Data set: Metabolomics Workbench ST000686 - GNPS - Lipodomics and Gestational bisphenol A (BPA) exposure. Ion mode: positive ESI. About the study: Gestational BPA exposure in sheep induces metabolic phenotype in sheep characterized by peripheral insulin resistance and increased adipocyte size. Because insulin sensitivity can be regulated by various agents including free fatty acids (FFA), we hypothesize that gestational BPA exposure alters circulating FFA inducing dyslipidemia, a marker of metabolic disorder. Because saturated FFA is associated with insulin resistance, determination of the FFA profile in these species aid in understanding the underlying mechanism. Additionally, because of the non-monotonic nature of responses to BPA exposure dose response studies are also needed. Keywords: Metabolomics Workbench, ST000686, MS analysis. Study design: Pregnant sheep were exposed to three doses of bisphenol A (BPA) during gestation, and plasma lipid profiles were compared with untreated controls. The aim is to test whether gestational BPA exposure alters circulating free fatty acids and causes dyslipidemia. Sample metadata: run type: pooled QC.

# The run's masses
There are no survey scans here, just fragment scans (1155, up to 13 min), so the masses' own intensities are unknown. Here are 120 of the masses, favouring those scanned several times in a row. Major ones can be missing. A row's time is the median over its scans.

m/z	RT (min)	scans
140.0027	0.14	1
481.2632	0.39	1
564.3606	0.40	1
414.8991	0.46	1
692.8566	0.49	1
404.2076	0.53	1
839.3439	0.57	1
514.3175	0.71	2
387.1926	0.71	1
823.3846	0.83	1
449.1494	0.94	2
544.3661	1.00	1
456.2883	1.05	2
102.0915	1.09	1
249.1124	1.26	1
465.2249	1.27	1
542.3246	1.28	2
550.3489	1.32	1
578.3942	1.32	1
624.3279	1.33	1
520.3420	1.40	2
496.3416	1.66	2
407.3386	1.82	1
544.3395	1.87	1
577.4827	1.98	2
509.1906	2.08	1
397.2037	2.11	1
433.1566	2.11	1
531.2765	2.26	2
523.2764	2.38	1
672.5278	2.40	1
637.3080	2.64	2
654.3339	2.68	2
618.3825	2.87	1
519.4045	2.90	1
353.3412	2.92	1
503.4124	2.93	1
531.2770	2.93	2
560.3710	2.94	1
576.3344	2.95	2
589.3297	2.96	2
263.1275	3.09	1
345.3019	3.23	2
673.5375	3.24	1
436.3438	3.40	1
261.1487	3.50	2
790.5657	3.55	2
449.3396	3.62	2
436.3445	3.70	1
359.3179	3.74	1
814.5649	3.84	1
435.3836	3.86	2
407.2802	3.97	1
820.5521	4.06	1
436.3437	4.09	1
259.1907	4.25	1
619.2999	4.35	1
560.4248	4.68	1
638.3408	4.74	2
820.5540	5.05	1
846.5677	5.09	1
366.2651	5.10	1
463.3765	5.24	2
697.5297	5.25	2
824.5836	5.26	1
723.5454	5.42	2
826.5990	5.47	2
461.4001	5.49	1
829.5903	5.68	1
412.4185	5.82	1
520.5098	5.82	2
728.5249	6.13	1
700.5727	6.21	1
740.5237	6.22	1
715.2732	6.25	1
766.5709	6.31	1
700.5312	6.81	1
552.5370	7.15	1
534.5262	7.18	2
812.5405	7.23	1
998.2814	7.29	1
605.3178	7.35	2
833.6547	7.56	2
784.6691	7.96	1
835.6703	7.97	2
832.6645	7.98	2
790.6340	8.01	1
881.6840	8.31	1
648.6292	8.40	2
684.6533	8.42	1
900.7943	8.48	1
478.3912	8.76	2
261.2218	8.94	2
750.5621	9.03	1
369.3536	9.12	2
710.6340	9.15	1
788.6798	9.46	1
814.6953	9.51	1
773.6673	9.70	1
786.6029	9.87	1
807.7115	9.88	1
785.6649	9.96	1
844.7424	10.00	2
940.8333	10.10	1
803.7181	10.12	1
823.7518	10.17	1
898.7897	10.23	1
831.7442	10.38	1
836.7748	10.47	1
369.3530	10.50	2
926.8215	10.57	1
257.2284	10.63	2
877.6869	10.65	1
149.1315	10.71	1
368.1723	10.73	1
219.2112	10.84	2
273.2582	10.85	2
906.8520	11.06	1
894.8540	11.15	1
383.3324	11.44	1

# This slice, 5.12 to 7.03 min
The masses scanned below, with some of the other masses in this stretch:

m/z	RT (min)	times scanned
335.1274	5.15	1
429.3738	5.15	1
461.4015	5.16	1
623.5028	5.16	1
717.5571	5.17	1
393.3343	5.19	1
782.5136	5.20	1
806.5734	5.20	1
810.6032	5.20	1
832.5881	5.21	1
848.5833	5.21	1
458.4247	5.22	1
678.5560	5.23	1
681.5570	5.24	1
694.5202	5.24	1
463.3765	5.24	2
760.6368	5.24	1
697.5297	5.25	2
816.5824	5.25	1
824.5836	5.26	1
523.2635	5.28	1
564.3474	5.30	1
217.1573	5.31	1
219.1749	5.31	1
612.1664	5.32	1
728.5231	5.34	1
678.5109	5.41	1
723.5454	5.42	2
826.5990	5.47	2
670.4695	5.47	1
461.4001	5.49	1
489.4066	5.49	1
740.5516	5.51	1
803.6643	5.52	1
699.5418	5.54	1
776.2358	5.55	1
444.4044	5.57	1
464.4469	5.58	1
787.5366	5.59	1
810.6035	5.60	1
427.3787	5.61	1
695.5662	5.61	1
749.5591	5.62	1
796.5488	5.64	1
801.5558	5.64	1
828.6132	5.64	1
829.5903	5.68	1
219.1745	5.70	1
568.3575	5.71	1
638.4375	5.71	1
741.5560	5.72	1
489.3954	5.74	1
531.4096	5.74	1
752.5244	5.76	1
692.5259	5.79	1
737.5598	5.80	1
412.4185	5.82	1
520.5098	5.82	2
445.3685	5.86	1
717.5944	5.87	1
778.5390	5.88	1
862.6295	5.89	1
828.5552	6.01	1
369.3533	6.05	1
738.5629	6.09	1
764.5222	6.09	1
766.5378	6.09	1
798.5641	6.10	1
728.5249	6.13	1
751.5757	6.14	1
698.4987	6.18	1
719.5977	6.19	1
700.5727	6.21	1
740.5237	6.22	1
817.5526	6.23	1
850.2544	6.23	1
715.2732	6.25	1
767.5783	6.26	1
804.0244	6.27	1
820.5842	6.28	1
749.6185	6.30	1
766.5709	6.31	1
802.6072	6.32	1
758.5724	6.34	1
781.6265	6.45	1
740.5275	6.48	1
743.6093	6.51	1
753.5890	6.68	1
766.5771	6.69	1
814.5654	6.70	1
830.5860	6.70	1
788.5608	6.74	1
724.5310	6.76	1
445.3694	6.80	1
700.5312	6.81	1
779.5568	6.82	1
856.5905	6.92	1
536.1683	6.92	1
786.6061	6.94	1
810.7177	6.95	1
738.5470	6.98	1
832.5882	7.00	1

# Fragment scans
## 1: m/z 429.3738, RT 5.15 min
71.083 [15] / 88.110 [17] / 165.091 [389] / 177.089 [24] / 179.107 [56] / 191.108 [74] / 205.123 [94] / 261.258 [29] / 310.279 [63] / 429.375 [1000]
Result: Composition C29H49O2+; not identified further. Confidence 0.98.
Annotated peaks: 165.091 C10H13O2+; 179.107 C11H15O2+; 205.123 C13H17O2+; 261.258 C19H33+ (loss of C10H16O2); 429.375 C29H49O2+ precursor

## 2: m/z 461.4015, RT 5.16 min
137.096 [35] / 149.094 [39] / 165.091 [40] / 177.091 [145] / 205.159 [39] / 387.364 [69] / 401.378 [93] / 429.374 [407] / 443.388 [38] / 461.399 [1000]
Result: Ion C30H53O3+, likely [M+H]+ of C30H52O3; structure open. Confidence 0.90.
Candidates for C30H52O3 [M+H]+, with the chance of each: 23% COC12OC(C)(CCCC(C)CCCC(C)CCCC(C)C)CCC1=C(C)C(=O)C(C)=C2C; 11% COCc1c(C)c(C)c(O)c2c1OC(C)(CCCC(C)CCCC(C)CCCC(C)C)CC2; 6% COCc1c(C)c2c(c(C)c1O)CCC(C)(CCCC(C)CCCC(C)CCCC(C)C)O2; 6% COC1Cc2c(C)c(O)c(C)c(C)c2OC1(C)CCCC(C)CCCC(C)CCCC(C)C; 6% COC(C)(CCCC(C)CCCC(C)CCCC(C)C)CCC1=C(C)C(=O)C(C)=C(C)C1=O; 48% other
Annotated peaks: 137.096 C9H13O+; 165.091 C10H13O2+; 177.091 C11H13O2+; 205.159 C14H21O+; 387.364 C27H47O+ (loss of C3H6O2); 401.378 C28H49O+ (loss of C2H4O2); 429.374 C29H49O2+ (loss of CH4O); 443.388 C30H51O2+ (loss of H2O); 461.399 C30H53O3+ precursor

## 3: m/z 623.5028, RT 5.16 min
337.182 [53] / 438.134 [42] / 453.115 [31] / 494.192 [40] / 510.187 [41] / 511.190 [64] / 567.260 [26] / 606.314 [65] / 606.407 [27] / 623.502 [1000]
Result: Unassigned.

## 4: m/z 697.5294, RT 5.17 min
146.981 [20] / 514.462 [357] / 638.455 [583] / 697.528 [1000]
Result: [M+Na]+ of SM 32:1;O2, C37H75N2O6P. Confidence 0.96.
Annotated peaks: 638.455 C34H66NNaO6P+ (loss of C3H9N); 697.528 C37H75N2NaO6P+ precursor

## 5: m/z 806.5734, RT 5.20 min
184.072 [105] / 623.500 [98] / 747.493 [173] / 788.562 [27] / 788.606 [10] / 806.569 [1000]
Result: Likely the lipid PC 38:6 (C46H80NO8P, [M+H]+). Confidence 0.82.
Annotated peaks: 747.493 C43H72O8P+ (loss of C3H9N); 788.562 C46H79NO7P+ (loss of H2O); 806.569 C46H81NO8P+ precursor

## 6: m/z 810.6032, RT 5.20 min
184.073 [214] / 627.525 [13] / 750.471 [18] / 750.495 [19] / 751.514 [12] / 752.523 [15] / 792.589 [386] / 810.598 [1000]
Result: [M+H]+ of PC 38:4, C46H84NO8P (rule-based lipid annotation). Sum composition; the individual chains are not resolved.
Annotated peaks: 184.073 C5H15NO4P+; 792.589 C46H83NO7P+ (loss of H2O); 810.598 C46H85NO8P+ precursor

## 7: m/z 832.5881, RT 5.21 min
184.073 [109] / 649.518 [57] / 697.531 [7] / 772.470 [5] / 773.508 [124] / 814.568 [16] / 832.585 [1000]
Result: Appears at about the same time as scan 6, and together they fit one molecule, C46H84NO8P, as [M+H]+ there and [M+Na]+ here. From this scan alone: Ion C48H83NO8P+, likely [M+H]+ of C48H82NO8P; structure open. Confidence 0.92. Class: Glycerophospholipids.
Annotated peaks: 184.073 C5H15NO4P+; 697.531 C44H74O4P+ (loss of C4H9NO4); 773.508 C45H74O8P+ (loss of C3H9N); 832.585 C48H83NO8P+ precursor

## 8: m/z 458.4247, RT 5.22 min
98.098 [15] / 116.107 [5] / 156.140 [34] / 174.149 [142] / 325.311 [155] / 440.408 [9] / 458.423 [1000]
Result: Ion C27H56NO4+, likely [M+H]+ of C27H55NO4; structure open. Confidence 0.94. Class: Fatty Acyls.
Candidates for C27H55NO4 [M+H]+, with the chance of each: 10% CCCCCCCCCCCCCCCCCC(=O)OC(C)CN(CC(C)O)CC(C)O (in silico); 90% other
Annotated peaks: 174.149 C9H20NO2+; 325.311 C21H41O2+ (loss of C6H15NO2); 440.408 C27H54NO3+ (loss of H2O); 458.423 C27H56NO4+ precursor

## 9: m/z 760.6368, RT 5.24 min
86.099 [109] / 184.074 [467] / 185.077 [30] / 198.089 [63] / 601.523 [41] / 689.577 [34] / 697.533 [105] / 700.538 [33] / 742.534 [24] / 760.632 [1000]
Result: Composition C42H87N3O6P+; not identified further. Confidence 0.95.
Annotated peaks: 184.074 C5H15NO4P+; 198.089 C6H17NO4P+; 689.577 C42H78N2O3P+; 760.632 C42H87N3O6P+ precursor

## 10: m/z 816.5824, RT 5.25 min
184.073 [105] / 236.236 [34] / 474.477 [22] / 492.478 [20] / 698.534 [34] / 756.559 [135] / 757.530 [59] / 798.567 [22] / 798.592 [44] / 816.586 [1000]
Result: Mass differences fit H2O to 798.567, C2H4O2 to 756.559.

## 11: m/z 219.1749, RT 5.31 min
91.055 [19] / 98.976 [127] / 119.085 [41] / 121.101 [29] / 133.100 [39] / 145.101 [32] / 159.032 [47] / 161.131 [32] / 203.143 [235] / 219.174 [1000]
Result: Composition C15H23O+; not identified further. Confidence 1.00.
Annotated peaks: 119.085 C9H11+ (loss of C6H12O); 121.101 C9H13+ (loss of C6H10O); 133.100 C10H13+ (loss of C5H10O); 145.101 C11H13+ (loss of C4H10O); 203.143 C14H19O+ (loss of CH4); 219.174 C15H23O+ precursor

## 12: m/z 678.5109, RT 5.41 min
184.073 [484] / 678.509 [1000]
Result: PC 28:0, C36H72NO8P, [M+H]+; phosphatidylcholine by its class-specific fragments. Sum composition; the individual chains are not resolved.
Annotated peaks: 184.073 C5H15NO4P+; 678.509 C36H73NO8P+ precursor

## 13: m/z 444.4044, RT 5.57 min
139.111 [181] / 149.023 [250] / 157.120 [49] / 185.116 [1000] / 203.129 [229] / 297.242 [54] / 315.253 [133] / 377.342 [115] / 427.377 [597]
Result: Ion C26H54NO4+, likely [M+NH4]+ of C26H50O4; structure open. Confidence 0.97. Class: Fatty Acyls.
Annotated peaks: 139.111 C9H15O+; 185.116 C10H17O3+; 203.129 C10H19O4+; 315.253 C18H35O4+ (loss of C8H19N); 377.342 C25H45O2+; 427.377 C26H51O4+ (loss of NH3)

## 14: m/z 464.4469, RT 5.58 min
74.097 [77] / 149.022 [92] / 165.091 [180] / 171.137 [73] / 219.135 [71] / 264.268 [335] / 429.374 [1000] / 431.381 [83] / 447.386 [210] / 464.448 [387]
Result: [M+H-H2O]+ of Cer 18:1;O2/12:0, C30H59NO3 (rule-based lipid annotation). Double-bond positions are not determined.
Annotated peaks: 74.097 C4H12N+; 165.091 C10H13O2+; 264.268 C18H34N+; 464.448 C30H58NO2+ precursor

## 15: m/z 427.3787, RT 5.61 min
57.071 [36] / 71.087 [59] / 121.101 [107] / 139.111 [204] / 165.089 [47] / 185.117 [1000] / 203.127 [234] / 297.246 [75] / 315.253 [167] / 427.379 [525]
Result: Appears at about the same time as scan 13, and the two masses fit one molecule, C26H50O4, as [M+NH4]+ there and [M+H]+ here. That would make the ion C26H51O4+.
Annotated peaks: 121.101 C9H13+; 139.111 C9H15O+; 185.117 C10H17O3+; 203.127 C10H19O4+; 315.253 C18H35O4+ (loss of C8H16); 427.379 C26H51O4+ precursor

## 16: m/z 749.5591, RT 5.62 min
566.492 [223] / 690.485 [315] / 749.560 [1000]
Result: Ion C41H79N2NaO6P+, likely [M+Na]+ of C41H79N2O6P; structure open. Confidence 0.99. Class: Sphingolipids.
Annotated peaks: 690.485 C38H70NNaO6P+ (loss of C3H9N); 749.560 C41H79N2NaO6P+ precursor

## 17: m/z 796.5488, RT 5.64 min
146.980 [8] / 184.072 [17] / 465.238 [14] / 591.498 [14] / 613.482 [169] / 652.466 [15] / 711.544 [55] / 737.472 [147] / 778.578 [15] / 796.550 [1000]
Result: [M+Na]+ of PC 34:2;O, C42H80NO9P. Confidence 0.96.
Annotated peaks: 465.238 C23H39NaO6P+; 652.466 C35H68NNaO6P+ (loss of C7H12O3); 737.472 C39H71NaO9P+ (loss of C3H9N); 796.550 C42H80NNaO9P+ precursor

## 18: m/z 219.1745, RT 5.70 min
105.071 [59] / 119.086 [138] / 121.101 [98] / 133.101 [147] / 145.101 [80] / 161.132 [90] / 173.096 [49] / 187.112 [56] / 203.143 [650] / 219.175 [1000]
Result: Composition C15H23O+; not identified further. Confidence 1.00.
Annotated peaks: 105.071 C8H9+ (loss of C7H14O); 119.086 C9H11+ (loss of C6H12O); 121.101 C9H13+ (loss of C6H10O); 133.101 C10H13+ (loss of C5H10O); 145.101 C11H13+ (loss of C4H10O); 161.132 C12H17+ (loss of C3H6O); 203.143 C14H19O+ (loss of CH4); 219.175 C15H23O+ precursor

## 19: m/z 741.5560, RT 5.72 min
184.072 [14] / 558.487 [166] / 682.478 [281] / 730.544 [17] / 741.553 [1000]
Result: Ion C39H79N2NaO7P+, likely [M+Na]+ of C39H79N2O7P; structure open. Confidence 0.96. Class: Sphingolipids.
Annotated peaks: 682.478 C36H70NNaO7P+ (loss of C3H9N); 741.553 C39H79N2NaO7P+ precursor

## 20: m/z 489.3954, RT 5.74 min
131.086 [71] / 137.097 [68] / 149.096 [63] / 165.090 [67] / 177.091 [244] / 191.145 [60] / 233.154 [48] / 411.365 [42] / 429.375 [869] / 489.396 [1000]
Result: Composition C31H53O4+; not identified further. Confidence 0.98.
Annotated peaks: 131.086 C10H11+; 137.097 C9H13O+; 149.096 C10H13O+; 165.090 C10H13O2+; 177.091 C11H13O2+; 233.154 C15H21O2+; 429.375 C29H49O2+ (loss of C2H4O2); 489.396 C31H53O4+ precursor

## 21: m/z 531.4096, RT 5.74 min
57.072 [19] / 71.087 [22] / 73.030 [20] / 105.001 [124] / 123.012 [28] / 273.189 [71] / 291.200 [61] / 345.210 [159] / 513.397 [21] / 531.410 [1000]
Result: Ion C30H59O5S+, likely [M+H]+ of C30H58O5S; structure open. Confidence 0.93. Class: Carboxylic acids and derivatives.
Candidates for C30H58O5S [M+H]+, with the chance of each: 14% CCCCCCCCCCCCOC(=O)CCSCCC(=O)OCCCCCCCCCCCCO (in silico); 13% Didodecyl 3,3'-sulphinylbispropionate, CCCCCCCCCCCCOC(=O)CC[S+]([O-])CCC(=O)OCCCCCCCCCCCC; 8% CCCCCCCCCCCCOC(=O)CCSCCC(=O)OCCCCCCC(O)CCCCC; 65% other
Annotated peaks: 105.001 C3H5O2S+; 123.012 C3H7O3S+; 273.189 C15H29O2S+; 291.200 C15H31O3S+; 345.210 C18H33O4S+ (loss of C12H26O); 513.397 C30H57O4S+ (loss of H2O); 531.410 C30H59O5S+ precursor

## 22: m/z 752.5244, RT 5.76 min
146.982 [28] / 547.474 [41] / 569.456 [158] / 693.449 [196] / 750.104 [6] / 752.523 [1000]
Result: Ion C40H76NNaO8P+, likely [M+Na]+ of C40H76NO8P; structure open. Confidence 0.96. Class: Glycerophospholipids.
Annotated peaks: 146.982 C2H5NaO4P+; 547.474 C35H63O4+; 693.449 C37H67NaO8P+ (loss of C3H9N); 752.523 C40H76NNaO8P+ precursor

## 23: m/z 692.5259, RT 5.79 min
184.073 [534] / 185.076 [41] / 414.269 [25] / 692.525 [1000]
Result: phosphatidylcholine; PC 29:0; C37H74NO8P; [M+H]+. Only the total of carbons and double bonds is known.
Annotated peaks: 184.073 C5H15NO4P+; 692.525 C37H75NO8P+ precursor

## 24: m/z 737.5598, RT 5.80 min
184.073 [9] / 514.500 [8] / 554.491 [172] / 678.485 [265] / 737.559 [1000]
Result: Ion C40H79N2NaO6P+, likely [M+Na]+ of C40H79N2O6P; structure open. Confidence 0.99.
Annotated peaks: 678.485 C37H70NNaO6P+ (loss of C3H9N); 737.559 C40H79N2NaO6P+ precursor

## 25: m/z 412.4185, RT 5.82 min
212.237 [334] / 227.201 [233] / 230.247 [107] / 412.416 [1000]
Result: Ion C26H54NO2+, likely [M+H]+ of C26H53NO2; structure open. Confidence 1.00. Class: Fatty Acyls.
Candidates for C26H53NO2 [M+H]+, with the chance of each: 14% CCCCCCCCCCCCNCCOC(=O)CCCCCCCCCCC (in silico); 86% other
Annotated peaks: 212.237 C14H30N+; 227.201 C14H27O2+ (loss of C12H27N); 230.247 C14H32NO+ (loss of C12H22O); 412.416 C26H54NO2+ precursor

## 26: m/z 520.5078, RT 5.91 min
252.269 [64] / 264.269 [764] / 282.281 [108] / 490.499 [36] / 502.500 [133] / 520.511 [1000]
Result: Composition C34H66NO2+; not identified further. Confidence 1.00. Class: Sphingolipids.
Annotated peaks: 252.269 C17H34N+; 264.269 C18H34N+; 282.281 C18H36NO+; 490.499 C33H64NO+ (loss of CH2O); 502.500 C34H64NO+ (loss of H2O); 520.511 C34H66NO2+ precursor

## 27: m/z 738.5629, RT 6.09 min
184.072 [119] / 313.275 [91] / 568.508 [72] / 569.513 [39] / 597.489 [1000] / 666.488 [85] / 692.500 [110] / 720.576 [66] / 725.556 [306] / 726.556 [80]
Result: Candidate ion formulas, none certain: C39H81NO9P+, score 0.11.

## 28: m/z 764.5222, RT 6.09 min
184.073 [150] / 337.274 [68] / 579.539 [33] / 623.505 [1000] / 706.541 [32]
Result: Composition C43H75NO8P+; not identified further. Confidence 0.99. Class: Glycerophospholipids.
Annotated peaks: 184.073 C5H15NO4P+; 337.274 C21H37O3+; 623.505 C41H67O4+ (loss of C2H8NO4P)

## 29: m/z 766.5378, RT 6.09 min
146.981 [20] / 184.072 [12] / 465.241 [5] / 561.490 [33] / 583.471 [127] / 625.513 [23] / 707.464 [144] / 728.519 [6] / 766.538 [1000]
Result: Composition C41H78NNaO8P+; not identified further. Confidence 0.98. Class: Glycerophospholipids.
Annotated peaks: 561.490 C36H65O4+; 625.513 C39H70NaO4+ (loss of C2H8NO4P); 707.464 C38H69NaO8P+ (loss of C3H9N); 766.538 C41H78NNaO8P+ precursor

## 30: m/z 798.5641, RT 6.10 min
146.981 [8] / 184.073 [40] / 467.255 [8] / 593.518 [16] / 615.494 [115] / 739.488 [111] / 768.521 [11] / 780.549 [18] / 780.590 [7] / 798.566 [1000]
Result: Ion C42H82NNaO9P+; neutral C42H82NO9P, RDBE 3; structure open.
Annotated peaks: 146.981 C2H5NaO4P+; 467.255 C23H41NaO6P+; 739.488 C39H73NaO9P+ (loss of C3H9N); 780.549 C42H80NNaO8P+ (loss of H2O); 798.566 C42H82NNaO9P+ precursor

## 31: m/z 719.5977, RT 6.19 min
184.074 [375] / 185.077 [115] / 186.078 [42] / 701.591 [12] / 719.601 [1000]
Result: Tentatively the lipid SM 35:1;O2 (C40H81N2O6P, [M+H]+). The selected precursor is its M+2 isotope peak. Confidence 0.51.

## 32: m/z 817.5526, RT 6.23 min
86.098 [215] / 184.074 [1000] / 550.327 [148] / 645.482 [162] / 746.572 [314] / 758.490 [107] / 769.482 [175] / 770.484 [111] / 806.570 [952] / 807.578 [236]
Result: Tentatively the lipid PC 38:9 (C46H74NO8P, [M+NH4]+).

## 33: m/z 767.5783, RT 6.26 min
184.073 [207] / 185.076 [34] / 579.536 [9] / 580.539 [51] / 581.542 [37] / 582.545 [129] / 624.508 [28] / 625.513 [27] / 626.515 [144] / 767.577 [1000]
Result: Tentative composition C44H81NO7P+. The selected precursor is its M+1 isotope peak. Confidence 0.60.

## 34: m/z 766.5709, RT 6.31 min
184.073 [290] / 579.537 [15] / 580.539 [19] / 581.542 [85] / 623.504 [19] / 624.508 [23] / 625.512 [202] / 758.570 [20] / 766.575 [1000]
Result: Composition C44H81NO7P+; not identified further. Confidence 0.99. Class: Glycerophospholipids.
Annotated peaks: 184.073 C5H15NO4P+; 579.537 C37H71O4+ (loss of C7H10NO3P); 766.575 C44H81NO7P+ precursor

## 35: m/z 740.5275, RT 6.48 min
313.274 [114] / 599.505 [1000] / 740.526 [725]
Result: Composition C41H75NO8P+; not identified further. Confidence 1.00. Class: Glycerophospholipids.
Annotated peaks: 313.274 C19H37O3+; 599.505 C39H67O4+ (loss of C2H8NO4P); 740.526 C41H75NO8P+ precursor

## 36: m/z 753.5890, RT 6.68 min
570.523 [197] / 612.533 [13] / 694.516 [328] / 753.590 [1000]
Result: [M+Na]+ of SM 36:1;O2, C41H83N2O6P. Confidence 0.95.
Annotated peaks: 694.516 C38H74NNaO6P+ (loss of C3H9N); 753.590 C41H83N2NaO6P+ precursor

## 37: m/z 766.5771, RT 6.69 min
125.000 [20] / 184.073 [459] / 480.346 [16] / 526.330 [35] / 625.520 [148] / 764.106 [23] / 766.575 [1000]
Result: ether phosphatidylcholine; PC O-36:5; C44H80NO7P; [M+H]+.
Annotated peaks: 125.000 C2H6O4P+; 184.073 C5H15NO4P+; 526.330 C28H49NO6P+; 766.575 C44H81NO7P+ precursor

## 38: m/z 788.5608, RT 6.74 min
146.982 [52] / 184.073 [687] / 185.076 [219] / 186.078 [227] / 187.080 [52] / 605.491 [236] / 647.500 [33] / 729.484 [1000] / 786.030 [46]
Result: Elutes with scan 37, and together they fit one molecule, C44H80NO7P, as [M+H]+ there and [M+Na]+ here. Likely the lipid PC O-36:5 (C44H80NO7P, [M+Na]+). Confidence 0.87.
Annotated peaks: 146.982 C2H5NaO4P+; 729.484 C41H71NaO7P+ (loss of C3H9N)

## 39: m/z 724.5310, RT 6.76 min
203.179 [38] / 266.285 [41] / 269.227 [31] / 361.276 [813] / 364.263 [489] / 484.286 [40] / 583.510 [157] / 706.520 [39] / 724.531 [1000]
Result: Tentatively the lipid PE O-36:5 (C41H74NO7P, [M+H]+). Confidence 0.59.
Annotated peaks: 203.179 C15H23+; 266.285 C18H36N+; 361.276 C23H37O3+; 583.510 C39H67O3+ (loss of C2H8NO4P); 706.520 C41H73NO6P+ (loss of H2O); 724.531 C41H75NO7P+ precursor

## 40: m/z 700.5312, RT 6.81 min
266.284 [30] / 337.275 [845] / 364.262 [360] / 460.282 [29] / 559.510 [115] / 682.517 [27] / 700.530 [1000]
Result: Tentatively the lipid PE O-34:3 (C39H74NO7P, [M+H]+). Confidence 0.58.
Annotated peaks: 337.275 C21H37O3+; 559.510 C37H67O3+ (loss of C2H8NO4P); 700.530 C39H75NO7P+ precursor

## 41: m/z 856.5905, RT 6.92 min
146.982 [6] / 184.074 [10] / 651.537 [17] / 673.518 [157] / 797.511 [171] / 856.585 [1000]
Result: Ion C48H84NNaO8P+, likely [M+Na]+ of C48H84NO8P; structure open. Confidence 0.88. Class: Glycerophospholipids.
Annotated peaks: 797.511 C45H75NaO8P+ (loss of C3H9N); 856.585 C48H84NNaO8P+ precursor

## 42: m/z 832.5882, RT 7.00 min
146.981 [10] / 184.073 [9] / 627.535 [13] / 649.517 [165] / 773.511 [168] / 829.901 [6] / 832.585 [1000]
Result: Ion C46H84NNaO8P+, likely [M+Na]+ of C46H84NO8P; structure open. Confidence 0.80. Class: Glycerophospholipids.
Annotated peaks: 146.981 C2H5NaO4P+; 773.511 C43H75NaO8P+ (loss of C3H9N); 832.585 C46H84NNaO8P+ precursor

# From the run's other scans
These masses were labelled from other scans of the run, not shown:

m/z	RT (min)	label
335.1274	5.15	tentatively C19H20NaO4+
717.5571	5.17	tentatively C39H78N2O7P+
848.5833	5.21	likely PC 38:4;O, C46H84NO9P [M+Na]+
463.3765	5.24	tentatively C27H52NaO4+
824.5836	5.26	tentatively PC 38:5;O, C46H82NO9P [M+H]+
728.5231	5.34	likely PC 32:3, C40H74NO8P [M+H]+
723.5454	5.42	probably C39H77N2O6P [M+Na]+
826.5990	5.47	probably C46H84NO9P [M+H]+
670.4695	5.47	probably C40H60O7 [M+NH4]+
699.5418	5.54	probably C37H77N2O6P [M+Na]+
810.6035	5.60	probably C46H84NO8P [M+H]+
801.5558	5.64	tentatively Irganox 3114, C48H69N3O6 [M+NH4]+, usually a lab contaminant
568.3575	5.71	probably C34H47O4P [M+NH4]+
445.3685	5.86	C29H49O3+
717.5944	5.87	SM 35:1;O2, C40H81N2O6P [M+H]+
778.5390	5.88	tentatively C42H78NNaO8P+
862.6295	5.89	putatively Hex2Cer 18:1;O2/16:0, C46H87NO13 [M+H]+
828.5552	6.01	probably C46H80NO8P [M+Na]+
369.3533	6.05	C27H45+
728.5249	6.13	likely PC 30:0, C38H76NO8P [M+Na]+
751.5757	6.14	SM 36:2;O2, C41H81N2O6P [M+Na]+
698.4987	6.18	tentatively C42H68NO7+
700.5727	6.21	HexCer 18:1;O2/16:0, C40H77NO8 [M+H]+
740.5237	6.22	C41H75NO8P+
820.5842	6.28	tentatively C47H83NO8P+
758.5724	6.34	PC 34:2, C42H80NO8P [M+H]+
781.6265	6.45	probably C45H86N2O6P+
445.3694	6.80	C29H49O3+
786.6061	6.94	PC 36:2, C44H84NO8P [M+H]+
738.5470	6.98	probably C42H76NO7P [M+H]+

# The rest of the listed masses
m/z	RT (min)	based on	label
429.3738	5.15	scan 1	C29H49O2+
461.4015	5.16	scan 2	probably C30H52O3 [M+H]+
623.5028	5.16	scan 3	no label
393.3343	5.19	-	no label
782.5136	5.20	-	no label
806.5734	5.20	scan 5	likely PC 38:6, C46H80NO8P [M+H]+
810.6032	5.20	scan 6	PC 38:4, C46H84NO8P [M+H]+
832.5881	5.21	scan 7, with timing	probably C48H82NO8P [M+H]+, though it may just be [M+Na]+ of the molecule that gives 810.6032 (PC 38:4)
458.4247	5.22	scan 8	probably C27H55NO4 [M+H]+
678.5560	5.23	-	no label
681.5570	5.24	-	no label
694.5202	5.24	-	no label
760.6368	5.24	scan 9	C42H87N3O6P+
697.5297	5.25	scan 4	SM 32:1;O2, C37H75N2O6P [M+Na]+
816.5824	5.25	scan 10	no label
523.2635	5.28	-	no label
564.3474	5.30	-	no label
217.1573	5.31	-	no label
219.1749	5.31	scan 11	C15H23O+
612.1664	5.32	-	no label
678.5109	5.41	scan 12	PC 28:0, C36H72NO8P [M+H]+
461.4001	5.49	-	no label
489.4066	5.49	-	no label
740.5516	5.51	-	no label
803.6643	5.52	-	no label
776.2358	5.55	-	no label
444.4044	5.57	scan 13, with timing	probably [M+NH4]+ of the molecule that gives 427.3787 (C26H50O4)
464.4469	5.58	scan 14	Cer 18:1;O2/12:0, C30H59NO3 [M+H-H2O]+
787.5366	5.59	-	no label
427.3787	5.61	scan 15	probably C26H50O4 [M+H]+
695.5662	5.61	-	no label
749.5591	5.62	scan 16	probably C41H79N2O6P [M+Na]+
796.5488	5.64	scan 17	PC 34:2;O, C42H80NO9P [M+Na]+
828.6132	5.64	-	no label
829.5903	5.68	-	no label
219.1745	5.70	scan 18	C15H23O+
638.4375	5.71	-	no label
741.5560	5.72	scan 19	probably C39H79N2O7P [M+Na]+
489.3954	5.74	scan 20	C31H53O4+
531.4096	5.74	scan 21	probably C30H58O5S [M+H]+
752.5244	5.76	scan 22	probably C40H76NO8P [M+Na]+
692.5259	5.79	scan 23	PC 29:0, C37H74NO8P [M+H]+
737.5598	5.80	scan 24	probably C40H79N2O6P [M+Na]+
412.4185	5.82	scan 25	probably C26H53NO2 [M+H]+
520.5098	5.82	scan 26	C34H66NO2+
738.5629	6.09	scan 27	no label
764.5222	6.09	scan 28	C43H75NO8P+
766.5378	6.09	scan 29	C41H78NNaO8P+
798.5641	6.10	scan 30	C42H82NNaO9P+
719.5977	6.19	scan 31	perhaps an isotope peak of C40H82N2O6P+
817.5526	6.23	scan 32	tentatively PC 38:9, C46H74NO8P [M+NH4]+
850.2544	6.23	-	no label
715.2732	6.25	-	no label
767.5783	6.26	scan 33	perhaps an isotope peak of C44H81NO7P+
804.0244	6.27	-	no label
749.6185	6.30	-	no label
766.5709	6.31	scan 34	C44H81NO7P+
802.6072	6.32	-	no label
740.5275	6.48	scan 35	C41H75NO8P+
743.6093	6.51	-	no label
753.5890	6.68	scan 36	SM 36:1;O2, C41H83N2O6P [M+Na]+
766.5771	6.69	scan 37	PC O-36:5, C44H80NO7P [M+H]+
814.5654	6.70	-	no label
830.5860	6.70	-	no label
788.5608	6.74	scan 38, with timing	probably [M+Na]+ of the molecule that gives 766.5771 (PC O-36:5)
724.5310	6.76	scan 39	tentatively PE O-36:5, C41H74NO7P [M+H]+
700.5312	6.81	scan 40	tentatively PE O-34:3, C39H74NO7P [M+H]+
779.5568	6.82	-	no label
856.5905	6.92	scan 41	probably C48H84NO8P [M+Na]+
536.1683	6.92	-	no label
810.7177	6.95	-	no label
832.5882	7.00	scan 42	probably C46H84NO8P [M+Na]+

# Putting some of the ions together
- At 5.61 min, 2 masses probably come from one molecule, C26H50O4: 427.3787 [M+H]+ and 444.4044 [M+NH4]+.
- At 6.69 min, 2 masses probably come from one molecule, PC O-36:5 (C44H80NO7P): 766.5771 [M+H]+ and 788.5608 [M+Na]+.